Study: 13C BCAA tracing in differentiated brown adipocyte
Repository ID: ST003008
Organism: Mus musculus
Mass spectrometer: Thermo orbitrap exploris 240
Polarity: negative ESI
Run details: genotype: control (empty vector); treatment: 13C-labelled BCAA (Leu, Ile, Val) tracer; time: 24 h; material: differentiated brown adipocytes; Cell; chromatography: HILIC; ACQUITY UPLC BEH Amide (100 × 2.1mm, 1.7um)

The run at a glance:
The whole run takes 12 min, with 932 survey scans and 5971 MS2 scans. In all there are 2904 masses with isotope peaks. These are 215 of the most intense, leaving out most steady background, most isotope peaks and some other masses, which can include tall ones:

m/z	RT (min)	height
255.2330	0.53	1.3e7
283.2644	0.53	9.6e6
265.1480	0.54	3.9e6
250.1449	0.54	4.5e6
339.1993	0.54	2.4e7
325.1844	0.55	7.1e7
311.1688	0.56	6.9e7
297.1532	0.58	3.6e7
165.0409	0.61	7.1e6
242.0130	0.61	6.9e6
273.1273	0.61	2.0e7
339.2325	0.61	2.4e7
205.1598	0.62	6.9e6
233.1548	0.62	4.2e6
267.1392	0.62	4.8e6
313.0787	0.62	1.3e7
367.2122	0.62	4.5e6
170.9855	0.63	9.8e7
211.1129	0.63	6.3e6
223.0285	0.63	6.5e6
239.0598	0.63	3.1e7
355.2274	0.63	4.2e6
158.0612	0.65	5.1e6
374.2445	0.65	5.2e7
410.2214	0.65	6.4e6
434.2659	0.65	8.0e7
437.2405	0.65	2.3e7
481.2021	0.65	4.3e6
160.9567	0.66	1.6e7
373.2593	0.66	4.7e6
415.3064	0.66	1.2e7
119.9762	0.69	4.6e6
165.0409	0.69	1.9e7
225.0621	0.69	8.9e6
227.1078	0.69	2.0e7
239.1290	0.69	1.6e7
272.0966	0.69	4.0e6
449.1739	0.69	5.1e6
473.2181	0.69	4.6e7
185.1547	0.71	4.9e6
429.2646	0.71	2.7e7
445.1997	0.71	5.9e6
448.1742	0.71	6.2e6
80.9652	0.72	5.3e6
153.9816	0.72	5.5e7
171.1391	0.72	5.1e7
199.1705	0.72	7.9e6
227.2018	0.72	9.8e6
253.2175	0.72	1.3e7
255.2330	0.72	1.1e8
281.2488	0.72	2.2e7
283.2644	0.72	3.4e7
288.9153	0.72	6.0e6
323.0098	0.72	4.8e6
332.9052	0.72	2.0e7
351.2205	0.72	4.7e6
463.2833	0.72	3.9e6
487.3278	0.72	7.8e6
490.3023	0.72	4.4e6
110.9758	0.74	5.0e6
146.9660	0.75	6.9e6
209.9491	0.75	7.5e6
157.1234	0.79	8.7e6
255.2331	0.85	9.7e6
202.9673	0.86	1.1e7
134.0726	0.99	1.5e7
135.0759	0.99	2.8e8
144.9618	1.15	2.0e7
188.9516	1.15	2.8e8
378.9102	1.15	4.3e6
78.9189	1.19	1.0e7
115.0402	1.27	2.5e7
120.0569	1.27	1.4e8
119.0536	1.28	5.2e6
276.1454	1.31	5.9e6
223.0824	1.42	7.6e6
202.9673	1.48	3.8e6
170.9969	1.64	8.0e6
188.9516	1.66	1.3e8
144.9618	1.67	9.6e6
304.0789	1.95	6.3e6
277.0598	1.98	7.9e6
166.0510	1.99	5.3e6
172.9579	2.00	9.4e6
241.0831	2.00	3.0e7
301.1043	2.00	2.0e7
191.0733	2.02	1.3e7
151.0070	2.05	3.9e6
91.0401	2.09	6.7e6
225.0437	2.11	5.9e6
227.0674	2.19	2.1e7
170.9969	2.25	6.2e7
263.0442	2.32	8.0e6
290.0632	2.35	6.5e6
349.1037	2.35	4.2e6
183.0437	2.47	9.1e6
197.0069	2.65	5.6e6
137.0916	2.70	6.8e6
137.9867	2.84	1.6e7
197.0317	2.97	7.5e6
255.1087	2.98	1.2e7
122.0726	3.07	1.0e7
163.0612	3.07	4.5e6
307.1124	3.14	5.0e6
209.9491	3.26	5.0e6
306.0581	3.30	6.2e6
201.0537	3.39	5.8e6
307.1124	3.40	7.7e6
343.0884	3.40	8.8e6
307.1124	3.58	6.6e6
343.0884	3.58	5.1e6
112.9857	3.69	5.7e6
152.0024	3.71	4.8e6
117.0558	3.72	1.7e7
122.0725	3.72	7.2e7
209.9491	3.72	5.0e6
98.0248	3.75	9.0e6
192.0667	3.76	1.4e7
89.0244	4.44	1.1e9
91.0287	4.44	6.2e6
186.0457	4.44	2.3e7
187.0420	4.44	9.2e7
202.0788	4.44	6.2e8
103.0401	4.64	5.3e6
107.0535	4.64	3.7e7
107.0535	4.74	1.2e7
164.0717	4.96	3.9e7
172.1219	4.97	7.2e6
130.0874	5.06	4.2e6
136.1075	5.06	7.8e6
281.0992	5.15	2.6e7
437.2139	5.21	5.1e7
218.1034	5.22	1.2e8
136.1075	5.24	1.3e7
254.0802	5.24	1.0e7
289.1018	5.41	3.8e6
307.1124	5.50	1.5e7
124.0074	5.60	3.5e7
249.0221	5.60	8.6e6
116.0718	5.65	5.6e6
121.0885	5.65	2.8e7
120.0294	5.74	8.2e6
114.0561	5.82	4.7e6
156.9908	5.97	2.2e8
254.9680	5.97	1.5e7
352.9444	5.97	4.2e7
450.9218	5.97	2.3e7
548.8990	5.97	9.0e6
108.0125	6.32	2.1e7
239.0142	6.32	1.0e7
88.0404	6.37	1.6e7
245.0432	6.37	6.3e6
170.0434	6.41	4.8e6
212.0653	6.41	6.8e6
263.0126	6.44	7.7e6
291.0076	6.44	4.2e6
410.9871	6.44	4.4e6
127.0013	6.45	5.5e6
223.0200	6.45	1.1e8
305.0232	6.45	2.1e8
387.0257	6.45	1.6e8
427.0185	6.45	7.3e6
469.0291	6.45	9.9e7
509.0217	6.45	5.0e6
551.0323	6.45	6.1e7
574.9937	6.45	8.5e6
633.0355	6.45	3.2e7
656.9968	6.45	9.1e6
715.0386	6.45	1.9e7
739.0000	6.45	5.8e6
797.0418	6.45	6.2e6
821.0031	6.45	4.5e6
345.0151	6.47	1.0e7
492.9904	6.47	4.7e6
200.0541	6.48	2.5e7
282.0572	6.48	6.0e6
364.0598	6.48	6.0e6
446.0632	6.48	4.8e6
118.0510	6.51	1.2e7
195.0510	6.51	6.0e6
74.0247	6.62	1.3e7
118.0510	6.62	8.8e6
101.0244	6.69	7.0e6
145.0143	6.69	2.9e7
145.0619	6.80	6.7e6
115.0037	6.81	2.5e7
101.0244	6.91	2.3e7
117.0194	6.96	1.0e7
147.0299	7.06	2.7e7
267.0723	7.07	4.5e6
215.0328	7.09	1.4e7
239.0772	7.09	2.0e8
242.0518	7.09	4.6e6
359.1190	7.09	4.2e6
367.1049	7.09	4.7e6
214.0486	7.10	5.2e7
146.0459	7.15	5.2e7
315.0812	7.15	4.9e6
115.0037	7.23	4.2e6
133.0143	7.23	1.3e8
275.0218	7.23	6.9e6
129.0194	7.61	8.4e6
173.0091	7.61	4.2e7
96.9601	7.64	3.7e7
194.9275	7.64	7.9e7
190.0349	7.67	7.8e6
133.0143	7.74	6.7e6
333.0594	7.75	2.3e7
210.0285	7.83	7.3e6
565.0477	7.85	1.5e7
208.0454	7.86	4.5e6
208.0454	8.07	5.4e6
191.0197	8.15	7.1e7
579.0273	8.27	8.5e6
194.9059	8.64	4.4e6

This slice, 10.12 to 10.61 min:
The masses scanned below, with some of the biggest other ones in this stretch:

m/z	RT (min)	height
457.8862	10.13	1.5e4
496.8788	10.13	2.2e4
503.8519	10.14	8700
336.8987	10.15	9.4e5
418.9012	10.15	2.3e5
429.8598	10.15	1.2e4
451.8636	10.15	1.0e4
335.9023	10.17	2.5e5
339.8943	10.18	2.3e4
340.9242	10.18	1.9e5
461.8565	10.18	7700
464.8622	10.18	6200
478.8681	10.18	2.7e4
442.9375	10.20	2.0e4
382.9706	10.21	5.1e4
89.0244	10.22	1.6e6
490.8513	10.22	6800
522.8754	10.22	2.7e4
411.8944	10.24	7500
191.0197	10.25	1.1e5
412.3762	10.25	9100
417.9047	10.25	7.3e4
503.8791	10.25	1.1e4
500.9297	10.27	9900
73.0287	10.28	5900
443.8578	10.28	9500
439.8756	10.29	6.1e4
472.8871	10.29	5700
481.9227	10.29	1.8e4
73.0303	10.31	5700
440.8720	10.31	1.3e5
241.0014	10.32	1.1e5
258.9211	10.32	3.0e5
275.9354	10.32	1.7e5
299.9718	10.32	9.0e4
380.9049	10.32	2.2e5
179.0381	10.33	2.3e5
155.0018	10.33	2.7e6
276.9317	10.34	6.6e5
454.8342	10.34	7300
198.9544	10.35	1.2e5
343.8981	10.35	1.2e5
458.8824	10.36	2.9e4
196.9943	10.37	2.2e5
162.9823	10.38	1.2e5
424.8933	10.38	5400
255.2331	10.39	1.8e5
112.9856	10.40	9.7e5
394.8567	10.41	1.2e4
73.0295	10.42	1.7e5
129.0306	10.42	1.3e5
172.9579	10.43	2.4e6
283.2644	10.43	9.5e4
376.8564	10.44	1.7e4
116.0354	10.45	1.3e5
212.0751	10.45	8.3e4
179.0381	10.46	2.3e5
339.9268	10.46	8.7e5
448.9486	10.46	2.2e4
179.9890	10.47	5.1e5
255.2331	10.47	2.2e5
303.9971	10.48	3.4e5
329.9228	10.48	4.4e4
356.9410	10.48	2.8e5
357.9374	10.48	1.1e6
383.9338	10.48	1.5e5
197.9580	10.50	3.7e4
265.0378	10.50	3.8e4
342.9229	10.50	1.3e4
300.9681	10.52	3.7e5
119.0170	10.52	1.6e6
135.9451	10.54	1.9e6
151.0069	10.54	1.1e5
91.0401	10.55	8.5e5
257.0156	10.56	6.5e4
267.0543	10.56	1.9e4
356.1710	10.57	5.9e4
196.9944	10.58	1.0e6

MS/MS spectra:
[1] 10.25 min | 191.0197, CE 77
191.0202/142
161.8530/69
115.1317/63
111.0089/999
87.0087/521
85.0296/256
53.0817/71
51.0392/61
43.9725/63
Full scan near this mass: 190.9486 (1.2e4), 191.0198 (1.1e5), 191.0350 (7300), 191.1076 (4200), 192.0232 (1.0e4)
C6H8O7, seen as [M-H]-; assigned to Citric acid, O=C(O)CC(O)(CC(=O)O)C(=O)O. Estimated probability 0.92. Class: Carboxylic acids and derivatives.
Possible structures for C6H8O7 [M-H]- (probability): Citric acid, O=C(O)CC(O)(CC(=O)O)C(=O)O 0.92; none of these 0.08
Annotated peaks: 85.0296 = C4H5O2-; 87.0087 = C3H3O3-; 111.0089 = C5H3O3- loss of CH4O4; 191.0202 = precursor

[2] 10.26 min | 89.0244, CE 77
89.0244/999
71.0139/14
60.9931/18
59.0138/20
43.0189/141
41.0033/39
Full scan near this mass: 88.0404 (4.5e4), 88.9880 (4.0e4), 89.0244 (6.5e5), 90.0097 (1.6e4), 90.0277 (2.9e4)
Composition C3H5O3-; not identified further. Estimated probability 1.00.
Annotated peaks: 41.0033 = C2HO- loss of CH4O2; 43.0189 = C2H3O- loss of CH2O2; 59.0138 = C2H3O2- loss of CH2O; 60.9931 = CHO3- loss of C2H4; 71.0139 = C3H3O2- loss of H2O; 89.0244 = precursor

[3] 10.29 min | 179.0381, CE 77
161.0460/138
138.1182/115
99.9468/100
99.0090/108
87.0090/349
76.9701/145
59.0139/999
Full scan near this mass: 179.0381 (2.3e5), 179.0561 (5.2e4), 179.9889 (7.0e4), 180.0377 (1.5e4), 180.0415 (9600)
Best ion formula, uncertain: C6H11O4S-. Estimated probability 0.52.
Annotated peaks: 59.0139 = C2H3O2-; 76.9701 = CHO2S-; 87.0090 = C3H3O3- loss of C3H8OS; 99.0090 = C4H3O3-

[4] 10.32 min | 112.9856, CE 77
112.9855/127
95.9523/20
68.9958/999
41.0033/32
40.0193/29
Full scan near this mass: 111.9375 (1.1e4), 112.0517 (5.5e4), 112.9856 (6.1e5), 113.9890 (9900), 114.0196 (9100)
Composition C2F3O2-; not identified further. Estimated probability 1.00. Class: Carboxylic acids and derivatives. May be an in-source fragment.
Annotated peaks: 68.9958 = CF3- loss of CO2; 112.9855 = precursor

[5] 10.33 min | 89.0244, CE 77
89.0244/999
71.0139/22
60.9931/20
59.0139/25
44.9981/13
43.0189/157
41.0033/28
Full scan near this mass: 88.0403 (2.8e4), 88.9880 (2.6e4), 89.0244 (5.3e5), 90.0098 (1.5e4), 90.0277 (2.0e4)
Composition C3H5O3-; not identified further. Estimated probability 1.00.
Annotated peaks: 41.0033 = C2HO- loss of CH4O2; 43.0189 = C2H3O- loss of CH2O2; 44.9981 = CHO2- loss of C2H4O; 59.0139 = C2H3O2- loss of CH2O; 60.9931 = CHO3- loss of C2H4; 71.0139 = C3H3O2- loss of H2O; 89.0244 = precursor

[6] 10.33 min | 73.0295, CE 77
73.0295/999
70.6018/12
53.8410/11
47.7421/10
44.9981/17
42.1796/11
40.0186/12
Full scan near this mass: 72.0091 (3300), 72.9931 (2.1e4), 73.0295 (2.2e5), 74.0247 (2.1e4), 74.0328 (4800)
Composition C3H5O2-; not identified further. This scan alone may not settle the call.

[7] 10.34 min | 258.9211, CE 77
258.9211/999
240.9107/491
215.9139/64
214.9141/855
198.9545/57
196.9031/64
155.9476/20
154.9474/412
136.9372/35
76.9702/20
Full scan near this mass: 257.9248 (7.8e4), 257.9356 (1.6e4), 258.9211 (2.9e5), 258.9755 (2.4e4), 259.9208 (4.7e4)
Reads as inorganic or metal-containing ion. Estimated probability 0.80.

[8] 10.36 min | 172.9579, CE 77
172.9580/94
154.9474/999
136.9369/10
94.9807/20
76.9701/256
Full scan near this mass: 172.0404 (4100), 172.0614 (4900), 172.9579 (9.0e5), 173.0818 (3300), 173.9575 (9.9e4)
Reads as inorganic or metal-containing ion. Estimated probability 0.80.

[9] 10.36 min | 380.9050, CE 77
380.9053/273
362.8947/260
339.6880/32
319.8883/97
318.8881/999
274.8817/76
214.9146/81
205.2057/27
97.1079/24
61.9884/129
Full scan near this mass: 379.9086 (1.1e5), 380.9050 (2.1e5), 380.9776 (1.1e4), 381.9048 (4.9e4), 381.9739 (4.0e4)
Reads as inorganic or metal-containing ion. Estimated probability 0.80.

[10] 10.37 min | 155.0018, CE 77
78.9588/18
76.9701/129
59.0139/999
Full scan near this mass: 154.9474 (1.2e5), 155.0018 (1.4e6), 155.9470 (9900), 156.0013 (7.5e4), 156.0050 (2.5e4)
Reads as inorganic or metal-containing ion. This scan alone may not settle the call. Estimated probability 0.78.

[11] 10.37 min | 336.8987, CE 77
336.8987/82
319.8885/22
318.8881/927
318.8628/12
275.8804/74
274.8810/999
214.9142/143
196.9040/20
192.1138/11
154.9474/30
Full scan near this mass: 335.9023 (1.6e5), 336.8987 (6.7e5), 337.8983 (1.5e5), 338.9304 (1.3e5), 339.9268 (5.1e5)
Reads as inorganic or metal-containing ion. Estimated probability 0.80.

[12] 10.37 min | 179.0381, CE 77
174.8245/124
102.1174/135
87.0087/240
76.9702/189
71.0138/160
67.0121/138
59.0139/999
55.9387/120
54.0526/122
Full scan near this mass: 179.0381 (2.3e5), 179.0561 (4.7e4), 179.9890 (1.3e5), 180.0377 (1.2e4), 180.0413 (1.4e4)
Best ion formula, uncertain: C6H11O4S-. Estimated probability 0.52.
Annotated peaks: 59.0139 = C2H3O2-; 71.0138 = C3H3O2-; 76.9702 = CHO2S-; 87.0087 = C3H3O3- loss of C3H8OS

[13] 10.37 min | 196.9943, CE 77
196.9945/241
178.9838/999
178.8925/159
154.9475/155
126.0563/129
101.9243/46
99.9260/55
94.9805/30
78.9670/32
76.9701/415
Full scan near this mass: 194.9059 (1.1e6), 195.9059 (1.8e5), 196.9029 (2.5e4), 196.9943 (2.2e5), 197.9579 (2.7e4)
Reads as inorganic or metal-containing ion. Estimated probability 0.80.

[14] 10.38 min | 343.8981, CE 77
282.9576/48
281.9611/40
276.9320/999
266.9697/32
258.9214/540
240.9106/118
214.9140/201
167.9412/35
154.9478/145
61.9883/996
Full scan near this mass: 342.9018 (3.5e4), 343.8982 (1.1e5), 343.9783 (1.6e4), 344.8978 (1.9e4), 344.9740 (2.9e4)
Reads as inorganic or metal-containing ion. Estimated probability 0.80.

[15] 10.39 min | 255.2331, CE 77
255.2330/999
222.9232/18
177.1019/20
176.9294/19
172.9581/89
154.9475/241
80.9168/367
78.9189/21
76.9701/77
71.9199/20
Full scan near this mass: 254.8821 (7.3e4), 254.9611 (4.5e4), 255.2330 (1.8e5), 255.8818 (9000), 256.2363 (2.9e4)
Composition C16H31O2-; not identified further.

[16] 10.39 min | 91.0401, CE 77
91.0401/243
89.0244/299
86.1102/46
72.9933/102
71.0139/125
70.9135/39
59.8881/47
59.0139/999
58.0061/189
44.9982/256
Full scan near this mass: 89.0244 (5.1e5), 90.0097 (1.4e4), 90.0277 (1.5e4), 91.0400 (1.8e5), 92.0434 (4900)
Tentatively Glycerol, OCC(O)CO (C3H8O3, [M-H]-). Estimated probability 0.67.
Possible structures for C3H8O3 [M-H]- (probability): Glycerol, OCC(O)CO 0.67; none of these 0.33
Annotated peaks: 44.9982 = CHO2- loss of C2H6O; 59.0139 = C2H3O2- loss of CH4O; 91.0401 = precursor

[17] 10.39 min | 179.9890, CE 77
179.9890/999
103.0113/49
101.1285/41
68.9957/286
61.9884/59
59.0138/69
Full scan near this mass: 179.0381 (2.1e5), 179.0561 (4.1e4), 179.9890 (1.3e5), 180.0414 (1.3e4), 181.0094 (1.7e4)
Best ion formula, uncertain: C3F6NO-. This scan alone may not settle the call. Estimated probability 0.77.
Annotated peaks: 68.9957 = CF3-; 179.9890 = precursor

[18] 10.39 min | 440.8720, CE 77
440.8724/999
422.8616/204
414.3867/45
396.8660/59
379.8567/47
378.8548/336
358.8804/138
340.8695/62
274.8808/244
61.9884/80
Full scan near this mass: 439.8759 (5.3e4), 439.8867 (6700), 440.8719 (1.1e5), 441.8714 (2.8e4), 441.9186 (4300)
Reads as inorganic or metal-containing ion. Estimated probability 0.80.

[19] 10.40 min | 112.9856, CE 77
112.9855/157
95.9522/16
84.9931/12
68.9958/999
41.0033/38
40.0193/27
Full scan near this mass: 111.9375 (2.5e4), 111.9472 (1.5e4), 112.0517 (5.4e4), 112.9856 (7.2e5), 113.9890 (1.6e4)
[M-H]- of C2HF3O2, probably Trifluoroacetic acid, O=C(O)C(F)(F)F. Estimated probability 0.78. Class: Carboxylic acids and derivatives. This scan alone may not settle the call.
Possible structures for C2HF3O2 [M-H]- (probability): Trifluoroacetic acid, O=C(O)C(F)(F)F 0.78; none of these 0.22
Annotated peaks: 68.9958 = CF3- loss of CO2; 112.9855 = precursor

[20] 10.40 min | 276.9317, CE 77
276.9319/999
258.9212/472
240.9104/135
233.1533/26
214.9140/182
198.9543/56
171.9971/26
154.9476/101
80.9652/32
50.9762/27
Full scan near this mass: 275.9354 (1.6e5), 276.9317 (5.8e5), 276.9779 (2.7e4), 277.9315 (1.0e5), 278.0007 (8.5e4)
Reads as inorganic or metal-containing ion. This scan alone may not settle the call. Estimated probability 0.78.

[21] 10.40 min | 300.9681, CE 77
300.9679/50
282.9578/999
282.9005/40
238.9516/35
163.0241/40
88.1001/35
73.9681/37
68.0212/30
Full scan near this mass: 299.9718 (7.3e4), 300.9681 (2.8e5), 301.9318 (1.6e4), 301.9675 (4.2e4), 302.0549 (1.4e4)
Reads as inorganic or metal-containing ion. This scan alone may not settle the call. Estimated probability 0.78.

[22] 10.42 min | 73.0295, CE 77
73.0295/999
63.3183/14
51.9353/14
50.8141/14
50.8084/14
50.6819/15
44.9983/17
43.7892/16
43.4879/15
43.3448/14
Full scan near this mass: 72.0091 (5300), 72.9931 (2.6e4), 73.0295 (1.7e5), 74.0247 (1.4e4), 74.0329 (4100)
Composition C3H5O2-; not identified further.

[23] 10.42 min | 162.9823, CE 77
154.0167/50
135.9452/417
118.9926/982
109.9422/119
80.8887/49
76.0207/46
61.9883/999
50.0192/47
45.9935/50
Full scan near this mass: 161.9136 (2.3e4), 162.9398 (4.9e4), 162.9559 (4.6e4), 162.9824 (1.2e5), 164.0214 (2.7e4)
Best ion formula, uncertain: C3F5O2-. This scan alone may not settle the call. Much of the strong signal is not assigned to this ion. The spectrum may be mixed.

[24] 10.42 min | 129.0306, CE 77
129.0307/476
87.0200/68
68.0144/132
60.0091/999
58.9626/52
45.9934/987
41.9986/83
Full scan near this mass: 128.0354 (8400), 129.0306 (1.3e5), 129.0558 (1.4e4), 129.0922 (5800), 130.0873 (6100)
Composition C4H5N2O3-; not identified further. Estimated probability 0.99.
Annotated peaks: 41.9986 = CNO- loss of C3H5NO2; 60.0091 = CH2NO2- loss of C3H3NO; 68.0144 = C3H2NO- loss of CH3NO2; 87.0200 = C2H3N2O2- loss of C2H2O; 129.0307 = precursor

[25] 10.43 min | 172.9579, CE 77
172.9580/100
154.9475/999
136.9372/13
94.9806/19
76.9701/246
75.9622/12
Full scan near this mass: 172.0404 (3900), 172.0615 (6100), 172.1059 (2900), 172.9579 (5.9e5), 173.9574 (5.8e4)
Precursor loses H2O to 154.9475. Formula candidates: C5H2ClN2OS- 0.25. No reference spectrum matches.

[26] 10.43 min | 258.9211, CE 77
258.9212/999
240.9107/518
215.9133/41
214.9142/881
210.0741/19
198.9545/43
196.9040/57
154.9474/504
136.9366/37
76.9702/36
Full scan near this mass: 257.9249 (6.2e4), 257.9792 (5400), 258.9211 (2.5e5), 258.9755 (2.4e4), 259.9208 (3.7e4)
Reads as inorganic or metal-containing ion. Estimated probability 0.80.

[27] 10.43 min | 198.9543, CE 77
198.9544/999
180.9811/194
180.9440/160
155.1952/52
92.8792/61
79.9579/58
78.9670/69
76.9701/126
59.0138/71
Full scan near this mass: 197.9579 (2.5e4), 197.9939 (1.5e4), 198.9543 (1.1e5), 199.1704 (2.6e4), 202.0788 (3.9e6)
Reads as inorganic or metal-containing ion. Estimated probability 0.80.

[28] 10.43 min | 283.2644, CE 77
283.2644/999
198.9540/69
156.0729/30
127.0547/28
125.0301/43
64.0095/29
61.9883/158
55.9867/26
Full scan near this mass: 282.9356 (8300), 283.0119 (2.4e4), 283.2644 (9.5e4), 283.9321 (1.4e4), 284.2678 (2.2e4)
Best ion formula, uncertain: C18H35O2-.

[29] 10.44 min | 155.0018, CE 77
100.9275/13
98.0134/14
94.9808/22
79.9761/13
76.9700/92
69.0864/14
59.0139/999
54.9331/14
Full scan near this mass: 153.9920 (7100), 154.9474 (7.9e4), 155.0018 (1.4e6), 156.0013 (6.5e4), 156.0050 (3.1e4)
Best ion formula, uncertain: C3H7O5S-. This spectrum alone may not be enough to confirm it. Estimated probability 0.84.
Possible structures for C3H8O5S [M-H]- (probability): LLQ, O=S(=O)(O)CC(O)CO 0.45; 2,2-dihydroxypropane-1-sulfonic acid, CC(O)(O)CS(=O)(=O)O 0.03; none of these 0.52
Annotated peaks: 59.0139 = C2H3O2- loss of CH4O3S; 76.9700 = CHO2S- loss of C2H6O3

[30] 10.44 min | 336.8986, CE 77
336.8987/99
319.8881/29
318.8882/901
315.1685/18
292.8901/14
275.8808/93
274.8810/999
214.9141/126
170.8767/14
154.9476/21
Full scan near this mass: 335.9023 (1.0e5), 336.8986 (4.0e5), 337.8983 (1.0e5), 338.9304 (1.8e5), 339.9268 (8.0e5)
Reads as inorganic or metal-containing ion. Estimated probability 0.80.

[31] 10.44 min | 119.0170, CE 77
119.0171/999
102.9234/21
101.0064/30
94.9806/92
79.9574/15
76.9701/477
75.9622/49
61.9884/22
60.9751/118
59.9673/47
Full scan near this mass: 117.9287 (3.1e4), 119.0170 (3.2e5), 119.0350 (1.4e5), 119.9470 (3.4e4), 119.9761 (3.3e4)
Reads as inorganic or metal-containing ion. Estimated probability 0.80.

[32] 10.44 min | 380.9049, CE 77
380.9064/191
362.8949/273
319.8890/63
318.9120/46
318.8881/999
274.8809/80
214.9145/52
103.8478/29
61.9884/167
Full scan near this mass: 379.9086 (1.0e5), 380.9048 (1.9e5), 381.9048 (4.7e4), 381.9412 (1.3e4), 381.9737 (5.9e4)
Reads as inorganic or metal-containing ion. Estimated probability 0.80.

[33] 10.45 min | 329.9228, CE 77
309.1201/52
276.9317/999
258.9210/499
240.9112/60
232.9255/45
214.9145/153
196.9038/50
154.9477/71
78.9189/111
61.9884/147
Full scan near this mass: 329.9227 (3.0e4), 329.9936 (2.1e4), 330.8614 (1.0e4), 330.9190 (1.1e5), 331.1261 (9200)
Reads as inorganic or metal-containing ion. Estimated probability 0.80.

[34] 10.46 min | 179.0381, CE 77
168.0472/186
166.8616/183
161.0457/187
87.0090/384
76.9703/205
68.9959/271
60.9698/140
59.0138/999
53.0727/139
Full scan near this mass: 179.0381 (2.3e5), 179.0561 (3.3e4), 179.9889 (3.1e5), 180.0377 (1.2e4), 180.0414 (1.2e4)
Ion C6H11O4S-, likely [M-H]- of C6H12O4S; structure open. This scan alone may not settle the call. Estimated probability 0.75.
Annotated peaks: 59.0138 = C2H3O2-; 76.9703 = CHO2S-; 87.0090 = C3H3O3- loss of C3H8OS

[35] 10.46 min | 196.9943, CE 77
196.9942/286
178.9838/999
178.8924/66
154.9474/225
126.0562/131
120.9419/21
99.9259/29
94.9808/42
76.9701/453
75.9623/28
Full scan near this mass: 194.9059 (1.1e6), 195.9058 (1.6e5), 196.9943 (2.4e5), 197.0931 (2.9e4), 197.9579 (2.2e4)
Reads as inorganic or metal-containing ion. Estimated probability 0.80.

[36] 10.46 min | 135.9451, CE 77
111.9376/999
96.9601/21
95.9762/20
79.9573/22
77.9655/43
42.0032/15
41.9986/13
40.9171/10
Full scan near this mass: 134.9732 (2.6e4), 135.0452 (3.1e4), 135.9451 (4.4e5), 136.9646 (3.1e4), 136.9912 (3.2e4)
Reads as inorganic or metal-containing ion. Estimated probability 0.80.

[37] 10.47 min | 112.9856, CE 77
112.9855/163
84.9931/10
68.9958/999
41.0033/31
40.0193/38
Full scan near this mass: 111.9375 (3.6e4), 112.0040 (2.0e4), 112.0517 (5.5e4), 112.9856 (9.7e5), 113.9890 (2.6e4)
[M-H]- of C2HF3O2, probably Trifluoroacetic acid, O=C(O)C(F)(F)F. Estimated probability 0.78. Class: Carboxylic acids and derivatives. This scan alone may not settle the call.
Possible structures for C2HF3O2 [M-H]- (probability): Trifluoroacetic acid, O=C(O)C(F)(F)F 0.78; none of these 0.22
Annotated peaks: 68.9958 = CF3- loss of CO2; 112.9855 = precursor

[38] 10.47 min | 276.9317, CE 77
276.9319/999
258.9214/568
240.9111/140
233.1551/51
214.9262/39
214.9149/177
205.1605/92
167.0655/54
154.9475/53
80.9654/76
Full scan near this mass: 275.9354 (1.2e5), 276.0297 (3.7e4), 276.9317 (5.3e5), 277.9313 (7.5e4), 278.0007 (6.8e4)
Reads as inorganic or metal-containing ion. Estimated probability 0.80.

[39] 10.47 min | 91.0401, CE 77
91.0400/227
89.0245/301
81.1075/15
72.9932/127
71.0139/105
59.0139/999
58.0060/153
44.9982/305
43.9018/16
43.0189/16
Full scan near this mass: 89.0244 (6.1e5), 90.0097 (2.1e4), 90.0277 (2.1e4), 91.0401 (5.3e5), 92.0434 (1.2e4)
Tentatively Glycerol, OCC(O)CO (C3H8O3, [M-H]-). Estimated probability 0.67. Class: Organooxygen compounds.
Possible structures for C3H8O3 [M-H]- (probability): Glycerol, OCC(O)CO 0.67; none of these 0.33
Annotated peaks: 44.9982 = CHO2- loss of C2H6O; 59.0139 = C2H3O2- loss of CH4O; 91.0400 = precursor

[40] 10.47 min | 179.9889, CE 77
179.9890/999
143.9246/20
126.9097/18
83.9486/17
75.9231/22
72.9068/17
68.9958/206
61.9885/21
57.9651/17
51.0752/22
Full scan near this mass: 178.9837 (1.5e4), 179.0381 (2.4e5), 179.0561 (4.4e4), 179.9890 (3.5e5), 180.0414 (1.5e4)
Best ion formula, uncertain: C3F6NO-. This scan alone may not settle the call. Estimated probability 0.77.
Annotated peaks: 68.9958 = CF3-; 179.9890 = precursor

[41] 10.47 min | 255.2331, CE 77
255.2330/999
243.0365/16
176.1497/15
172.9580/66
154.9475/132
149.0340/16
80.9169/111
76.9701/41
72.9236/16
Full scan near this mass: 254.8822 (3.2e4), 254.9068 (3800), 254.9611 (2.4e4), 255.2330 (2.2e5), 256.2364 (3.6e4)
Composition C16H31O2-; not identified further.

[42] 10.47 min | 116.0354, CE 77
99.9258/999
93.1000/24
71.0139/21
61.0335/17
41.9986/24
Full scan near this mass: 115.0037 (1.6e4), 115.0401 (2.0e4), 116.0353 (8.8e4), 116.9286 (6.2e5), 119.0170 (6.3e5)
Best ion formula, uncertain: C4H6NO3-. Much of the strong signal is not assigned to this ion.

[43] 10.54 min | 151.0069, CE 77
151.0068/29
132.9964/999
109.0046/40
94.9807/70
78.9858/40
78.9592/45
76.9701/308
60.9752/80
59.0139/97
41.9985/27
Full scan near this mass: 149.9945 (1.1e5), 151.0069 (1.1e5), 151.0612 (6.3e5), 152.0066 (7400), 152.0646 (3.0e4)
Composition C4H7O4S-; not identified further. Estimated probability 0.97.
Annotated peaks: 59.0139 = C2H3O2- loss of C2H4O2S; 60.9752 = CHOS- loss of C3H6O3; 76.9701 = CHO2S- loss of C3H6O2; 94.9807 = CH3O3S- loss of C3H4O; 132.9964 = C4H5O3S- loss of H2O; 151.0068 = precursor

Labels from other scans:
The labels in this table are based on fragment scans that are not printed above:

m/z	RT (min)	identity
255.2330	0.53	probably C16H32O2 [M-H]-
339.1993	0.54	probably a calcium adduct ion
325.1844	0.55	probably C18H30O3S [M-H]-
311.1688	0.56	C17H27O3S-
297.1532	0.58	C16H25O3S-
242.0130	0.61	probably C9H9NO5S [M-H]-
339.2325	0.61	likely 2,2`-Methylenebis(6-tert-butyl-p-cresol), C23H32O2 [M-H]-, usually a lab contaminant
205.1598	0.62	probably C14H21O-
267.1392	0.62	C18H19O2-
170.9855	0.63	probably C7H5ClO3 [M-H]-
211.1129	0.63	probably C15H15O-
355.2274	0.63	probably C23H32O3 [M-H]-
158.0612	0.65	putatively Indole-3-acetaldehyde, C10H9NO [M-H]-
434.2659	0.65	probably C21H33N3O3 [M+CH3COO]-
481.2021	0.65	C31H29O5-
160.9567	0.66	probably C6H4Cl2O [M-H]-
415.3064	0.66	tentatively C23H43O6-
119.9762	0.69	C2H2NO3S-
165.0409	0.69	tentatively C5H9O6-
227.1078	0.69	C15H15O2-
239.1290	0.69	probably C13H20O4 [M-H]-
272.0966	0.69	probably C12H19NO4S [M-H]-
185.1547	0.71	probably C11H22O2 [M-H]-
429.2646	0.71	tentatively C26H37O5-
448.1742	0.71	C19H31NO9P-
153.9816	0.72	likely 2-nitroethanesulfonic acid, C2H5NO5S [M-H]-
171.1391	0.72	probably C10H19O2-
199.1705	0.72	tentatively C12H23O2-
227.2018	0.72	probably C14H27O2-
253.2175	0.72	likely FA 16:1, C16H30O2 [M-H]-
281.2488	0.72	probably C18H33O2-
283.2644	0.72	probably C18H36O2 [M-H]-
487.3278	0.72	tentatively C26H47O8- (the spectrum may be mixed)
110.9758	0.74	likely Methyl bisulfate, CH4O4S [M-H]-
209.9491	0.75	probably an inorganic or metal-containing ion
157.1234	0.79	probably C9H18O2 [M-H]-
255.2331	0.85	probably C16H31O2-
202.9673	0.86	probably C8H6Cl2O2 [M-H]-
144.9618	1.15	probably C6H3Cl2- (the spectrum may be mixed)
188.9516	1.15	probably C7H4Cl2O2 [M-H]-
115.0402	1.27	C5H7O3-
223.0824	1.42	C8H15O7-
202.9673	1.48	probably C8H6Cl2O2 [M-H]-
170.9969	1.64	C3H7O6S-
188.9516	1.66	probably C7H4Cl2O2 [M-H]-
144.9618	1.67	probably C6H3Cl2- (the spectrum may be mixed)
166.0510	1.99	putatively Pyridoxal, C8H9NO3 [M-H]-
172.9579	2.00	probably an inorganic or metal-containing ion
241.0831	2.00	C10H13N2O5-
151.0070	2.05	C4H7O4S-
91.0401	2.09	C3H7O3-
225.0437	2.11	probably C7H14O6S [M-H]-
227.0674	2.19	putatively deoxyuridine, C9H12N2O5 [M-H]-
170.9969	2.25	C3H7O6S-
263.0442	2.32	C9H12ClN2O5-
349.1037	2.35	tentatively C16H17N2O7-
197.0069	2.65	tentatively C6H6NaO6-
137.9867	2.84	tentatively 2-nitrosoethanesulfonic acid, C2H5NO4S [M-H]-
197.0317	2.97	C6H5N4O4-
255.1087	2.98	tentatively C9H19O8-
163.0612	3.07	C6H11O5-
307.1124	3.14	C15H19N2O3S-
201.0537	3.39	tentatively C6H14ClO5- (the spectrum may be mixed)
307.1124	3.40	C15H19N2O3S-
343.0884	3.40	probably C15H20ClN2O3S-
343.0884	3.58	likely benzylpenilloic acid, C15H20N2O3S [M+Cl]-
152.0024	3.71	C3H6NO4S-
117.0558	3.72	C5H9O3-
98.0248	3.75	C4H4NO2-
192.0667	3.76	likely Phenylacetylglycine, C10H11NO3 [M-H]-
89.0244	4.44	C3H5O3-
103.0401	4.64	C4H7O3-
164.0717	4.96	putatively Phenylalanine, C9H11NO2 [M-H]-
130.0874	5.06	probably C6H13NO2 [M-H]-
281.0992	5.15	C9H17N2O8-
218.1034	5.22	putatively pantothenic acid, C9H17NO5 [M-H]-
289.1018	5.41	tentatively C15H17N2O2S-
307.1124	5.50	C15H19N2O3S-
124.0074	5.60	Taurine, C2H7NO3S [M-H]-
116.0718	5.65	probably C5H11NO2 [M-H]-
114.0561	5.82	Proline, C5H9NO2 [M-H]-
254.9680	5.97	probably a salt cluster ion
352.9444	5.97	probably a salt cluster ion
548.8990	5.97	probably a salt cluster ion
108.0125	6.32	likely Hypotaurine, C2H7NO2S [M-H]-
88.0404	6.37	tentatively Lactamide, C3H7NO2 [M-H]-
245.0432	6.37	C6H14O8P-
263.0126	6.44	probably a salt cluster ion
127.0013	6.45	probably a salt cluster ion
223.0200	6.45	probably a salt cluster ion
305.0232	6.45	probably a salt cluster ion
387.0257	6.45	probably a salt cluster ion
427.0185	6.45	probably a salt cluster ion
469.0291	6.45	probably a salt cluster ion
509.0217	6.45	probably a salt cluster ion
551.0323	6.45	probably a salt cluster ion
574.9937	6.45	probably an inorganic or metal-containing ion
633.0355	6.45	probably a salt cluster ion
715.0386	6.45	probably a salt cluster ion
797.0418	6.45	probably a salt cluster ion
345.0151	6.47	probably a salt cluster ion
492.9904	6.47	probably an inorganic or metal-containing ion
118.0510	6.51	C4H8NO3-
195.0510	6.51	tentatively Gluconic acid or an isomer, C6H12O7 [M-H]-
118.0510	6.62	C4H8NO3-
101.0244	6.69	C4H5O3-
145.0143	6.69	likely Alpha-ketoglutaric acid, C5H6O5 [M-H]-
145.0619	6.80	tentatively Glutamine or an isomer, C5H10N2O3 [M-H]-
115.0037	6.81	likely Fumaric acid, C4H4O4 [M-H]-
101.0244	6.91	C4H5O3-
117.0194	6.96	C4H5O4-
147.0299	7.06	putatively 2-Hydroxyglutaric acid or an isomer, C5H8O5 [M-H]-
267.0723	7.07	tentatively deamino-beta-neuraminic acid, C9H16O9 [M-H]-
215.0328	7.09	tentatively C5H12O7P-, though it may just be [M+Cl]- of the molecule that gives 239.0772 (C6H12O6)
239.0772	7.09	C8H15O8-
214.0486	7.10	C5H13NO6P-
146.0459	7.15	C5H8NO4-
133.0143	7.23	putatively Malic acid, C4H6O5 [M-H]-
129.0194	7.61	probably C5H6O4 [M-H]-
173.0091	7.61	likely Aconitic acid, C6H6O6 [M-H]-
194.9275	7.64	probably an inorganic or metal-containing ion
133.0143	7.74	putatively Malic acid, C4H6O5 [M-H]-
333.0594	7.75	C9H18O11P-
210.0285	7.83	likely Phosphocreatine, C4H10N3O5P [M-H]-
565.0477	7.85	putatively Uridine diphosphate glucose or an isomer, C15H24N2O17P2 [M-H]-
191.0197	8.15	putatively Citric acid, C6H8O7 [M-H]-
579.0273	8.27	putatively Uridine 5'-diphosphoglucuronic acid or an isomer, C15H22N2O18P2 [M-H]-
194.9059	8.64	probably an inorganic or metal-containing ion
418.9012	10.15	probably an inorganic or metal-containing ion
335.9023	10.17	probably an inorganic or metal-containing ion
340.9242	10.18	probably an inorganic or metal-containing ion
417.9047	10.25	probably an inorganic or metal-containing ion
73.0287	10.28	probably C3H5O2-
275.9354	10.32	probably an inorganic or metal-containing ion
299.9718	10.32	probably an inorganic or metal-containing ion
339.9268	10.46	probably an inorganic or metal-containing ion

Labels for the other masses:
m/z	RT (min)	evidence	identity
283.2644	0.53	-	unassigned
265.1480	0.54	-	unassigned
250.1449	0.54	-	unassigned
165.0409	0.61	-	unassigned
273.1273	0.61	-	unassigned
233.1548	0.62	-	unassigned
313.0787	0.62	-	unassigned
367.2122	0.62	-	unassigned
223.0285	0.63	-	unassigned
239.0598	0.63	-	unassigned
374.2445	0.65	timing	probably [M-H]- of the molecule that gives 434.2659 (C21H33N3O3)
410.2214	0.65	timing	probably [M+Cl]- of the molecule that gives 434.2659 (C21H33N3O3)
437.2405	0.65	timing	probably [M+NO3]- of the molecule that gives 434.2659 (C21H33N3O3)
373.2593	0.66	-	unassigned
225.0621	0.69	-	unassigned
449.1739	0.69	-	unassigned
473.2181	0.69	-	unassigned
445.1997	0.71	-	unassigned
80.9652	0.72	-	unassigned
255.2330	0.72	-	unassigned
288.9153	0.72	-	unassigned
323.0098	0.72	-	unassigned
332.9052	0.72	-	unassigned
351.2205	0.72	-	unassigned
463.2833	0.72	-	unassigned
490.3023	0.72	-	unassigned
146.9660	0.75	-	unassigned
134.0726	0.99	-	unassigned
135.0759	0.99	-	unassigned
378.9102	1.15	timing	probably [2M-H]- of the molecule that gives 188.9516 (C7H4Cl2O2)
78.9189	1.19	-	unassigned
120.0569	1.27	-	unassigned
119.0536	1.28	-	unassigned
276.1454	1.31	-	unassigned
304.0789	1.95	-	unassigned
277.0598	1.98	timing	probably [M+Cl]- of the molecule that gives 241.0831 (C10H14N2O5)
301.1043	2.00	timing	probably [M+CH3COO]- of the molecule that gives 241.0831 (C10H14N2O5)
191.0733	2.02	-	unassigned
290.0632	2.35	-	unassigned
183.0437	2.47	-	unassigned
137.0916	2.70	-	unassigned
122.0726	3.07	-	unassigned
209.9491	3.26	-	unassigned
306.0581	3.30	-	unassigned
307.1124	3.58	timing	probably [M-H]- of the molecule that gives 343.0884 (likely benzylpenilloic acid)
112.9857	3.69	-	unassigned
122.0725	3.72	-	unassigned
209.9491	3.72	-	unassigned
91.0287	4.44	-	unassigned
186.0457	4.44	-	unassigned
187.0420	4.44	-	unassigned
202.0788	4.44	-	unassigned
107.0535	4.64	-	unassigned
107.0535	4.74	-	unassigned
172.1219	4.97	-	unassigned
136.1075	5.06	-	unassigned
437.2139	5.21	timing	probably [2M-H]- of the molecule that gives 218.1034 (putatively pantothenic acid)
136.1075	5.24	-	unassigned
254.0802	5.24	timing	probably [M+Cl]- of the molecule that gives 218.1034 (putatively pantothenic acid)
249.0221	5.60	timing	probably [2M-H]- of the molecule that gives 124.0074 (Taurine)
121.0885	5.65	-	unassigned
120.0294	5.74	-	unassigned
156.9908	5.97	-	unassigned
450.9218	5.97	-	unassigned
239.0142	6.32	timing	probably [2M+Na-2H]- of the molecule that gives 108.0125 (likely Hypotaurine)
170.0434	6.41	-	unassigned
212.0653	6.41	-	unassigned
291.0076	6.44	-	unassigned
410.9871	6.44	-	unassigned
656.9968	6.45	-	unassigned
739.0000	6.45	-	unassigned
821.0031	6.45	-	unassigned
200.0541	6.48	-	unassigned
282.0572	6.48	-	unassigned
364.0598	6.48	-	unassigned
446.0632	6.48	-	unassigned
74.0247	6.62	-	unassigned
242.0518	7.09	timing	probably [M+NO3]- of the molecule that gives 239.0772 (C6H12O6)
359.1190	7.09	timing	probably [2M-H]- of the molecule that gives 239.0772 (C6H12O6)
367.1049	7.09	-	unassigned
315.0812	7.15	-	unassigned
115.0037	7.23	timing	probably [M-H-H2O]- of the molecule that gives 133.0143 (putatively Malic acid)
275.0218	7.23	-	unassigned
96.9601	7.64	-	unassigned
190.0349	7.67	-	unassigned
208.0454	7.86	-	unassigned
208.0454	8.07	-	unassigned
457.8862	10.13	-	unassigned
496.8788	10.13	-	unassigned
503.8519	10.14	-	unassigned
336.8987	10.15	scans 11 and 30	probably an inorganic or metal-containing ion
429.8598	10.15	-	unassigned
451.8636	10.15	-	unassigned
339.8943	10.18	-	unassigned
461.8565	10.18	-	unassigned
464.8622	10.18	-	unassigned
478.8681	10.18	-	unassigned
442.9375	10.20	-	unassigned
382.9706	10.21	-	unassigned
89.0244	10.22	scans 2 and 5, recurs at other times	C3H5O3- (perhaps background, or a peak's tail)
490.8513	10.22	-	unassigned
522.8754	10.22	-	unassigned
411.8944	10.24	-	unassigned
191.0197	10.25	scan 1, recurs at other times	Citric acid, C6H8O7 [M-H]- (perhaps background, or a peak's tail)
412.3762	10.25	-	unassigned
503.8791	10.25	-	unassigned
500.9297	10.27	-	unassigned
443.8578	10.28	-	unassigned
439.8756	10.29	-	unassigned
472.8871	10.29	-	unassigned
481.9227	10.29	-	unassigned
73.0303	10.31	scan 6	probably C3H5O2-
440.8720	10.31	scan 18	probably an inorganic or metal-containing ion
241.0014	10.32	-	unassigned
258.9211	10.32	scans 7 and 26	probably an inorganic or metal-containing ion
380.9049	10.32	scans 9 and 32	probably an inorganic or metal-containing ion
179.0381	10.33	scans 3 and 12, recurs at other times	tentatively C6H11O4S- (perhaps background, or a peak's tail)
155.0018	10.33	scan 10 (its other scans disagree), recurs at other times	probably an inorganic or metal-containing ion (perhaps background, or a peak's tail)
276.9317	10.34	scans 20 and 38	probably an inorganic or metal-containing ion
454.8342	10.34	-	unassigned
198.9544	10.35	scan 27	probably an inorganic or metal-containing ion
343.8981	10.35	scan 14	probably an inorganic or metal-containing ion
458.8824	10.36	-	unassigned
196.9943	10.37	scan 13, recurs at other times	probably an inorganic or metal-containing ion (perhaps background, or a peak's tail)
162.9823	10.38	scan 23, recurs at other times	tentatively C3F5O2- (the spectrum may be mixed) (perhaps background, or a peak's tail)
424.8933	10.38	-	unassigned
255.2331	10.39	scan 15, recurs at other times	probably C16H31O2- (perhaps background, or a peak's tail)
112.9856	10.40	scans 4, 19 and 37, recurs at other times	likely Trifluoroacetic acid, C2HF3O2 [M-H]-, usually a lab contaminant (perhaps background, or a peak's tail)
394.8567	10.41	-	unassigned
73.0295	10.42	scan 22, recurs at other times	probably C3H5O2- (perhaps background, or a peak's tail)
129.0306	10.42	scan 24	C4H5N2O3-
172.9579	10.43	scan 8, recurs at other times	probably an inorganic or metal-containing ion (perhaps background, or a peak's tail)
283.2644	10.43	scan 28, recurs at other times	tentatively C18H35O2- (perhaps background, or a peak's tail)
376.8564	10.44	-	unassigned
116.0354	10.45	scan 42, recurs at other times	tentatively C4H6NO3- (the spectrum may be mixed) (perhaps background, or a peak's tail)
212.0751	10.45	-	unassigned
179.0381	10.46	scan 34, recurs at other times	probably C6H12O4S [M-H]- (perhaps background, or a peak's tail)
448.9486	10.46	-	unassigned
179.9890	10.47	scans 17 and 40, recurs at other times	tentatively C3F6NO- (perhaps background, or a peak's tail)
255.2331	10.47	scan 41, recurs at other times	probably C16H31O2- (perhaps background, or a peak's tail)
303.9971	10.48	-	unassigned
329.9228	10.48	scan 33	probably an inorganic or metal-containing ion
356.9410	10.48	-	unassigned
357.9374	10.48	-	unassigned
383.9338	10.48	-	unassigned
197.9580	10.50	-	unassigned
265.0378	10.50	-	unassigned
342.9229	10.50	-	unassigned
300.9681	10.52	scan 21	probably an inorganic or metal-containing ion
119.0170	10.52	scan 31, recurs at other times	probably an inorganic or metal-containing ion (perhaps background, or a peak's tail)
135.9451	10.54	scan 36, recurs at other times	probably an inorganic or metal-containing ion (perhaps background, or a peak's tail)
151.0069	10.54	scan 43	C4H7O4S-
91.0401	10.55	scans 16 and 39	tentatively Glycerol, C3H8O3 [M-H]-
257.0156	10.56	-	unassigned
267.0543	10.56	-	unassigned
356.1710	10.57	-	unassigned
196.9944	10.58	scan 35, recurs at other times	probably an inorganic or metal-containing ion (perhaps background, or a peak's tail)

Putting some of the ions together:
- At 0.65 min, 4 masses probably come from one molecule, C21H33N3O3: 434.2659 [M+CH3COO]-, 374.2445 [M-H]-, 410.2214 [M+Cl]- and 437.2405 [M+NO3]-.
- At 1.15 min, 2 masses probably come from one molecule, C7H4Cl2O2: 188.9516 [M-H]- and 378.9102 [2M-H]-.
- At 2.00 min, 3 masses probably come from one molecule, C10H14N2O5: 241.0831 [M-H]-, 301.1043 [M+CH3COO]- and 277.0598 [M+Cl]-.
- At 3.58 min, 2 masses probably come from one molecule, likely benzylpenilloic acid (C15H20N2O3S): 343.0884 [M+Cl]- and 307.1124 [M-H]-.
- At 5.22 min, 3 masses probably come from one molecule, putatively pantothenic acid (C9H17NO5): 218.1034 [M-H]-, 254.0802 [M+Cl]- and 437.2139 [2M-H]-.
- At 5.60 min, 2 masses probably come from one molecule, Taurine (C2H7NO3S): 124.0074 [M-H]- and 249.0221 [2M-H]-.
- At 6.32 min, 2 masses probably come from one molecule, likely Hypotaurine (C2H7NO2S): 108.0125 [M-H]- and 239.0142 [2M+Na-2H]-.
- At 7.09 min, 3 masses probably come from one molecule, C6H12O6: 239.0772 [M+CH3COO]-, 242.0518 [M+NO3]- and 359.1190 [2M-H]-.
- At 7.23 min, 2 masses probably come from one molecule, putatively Malic acid (C4H6O5): 133.0143 [M-H]- and 115.0037 [M-H-H2O]-.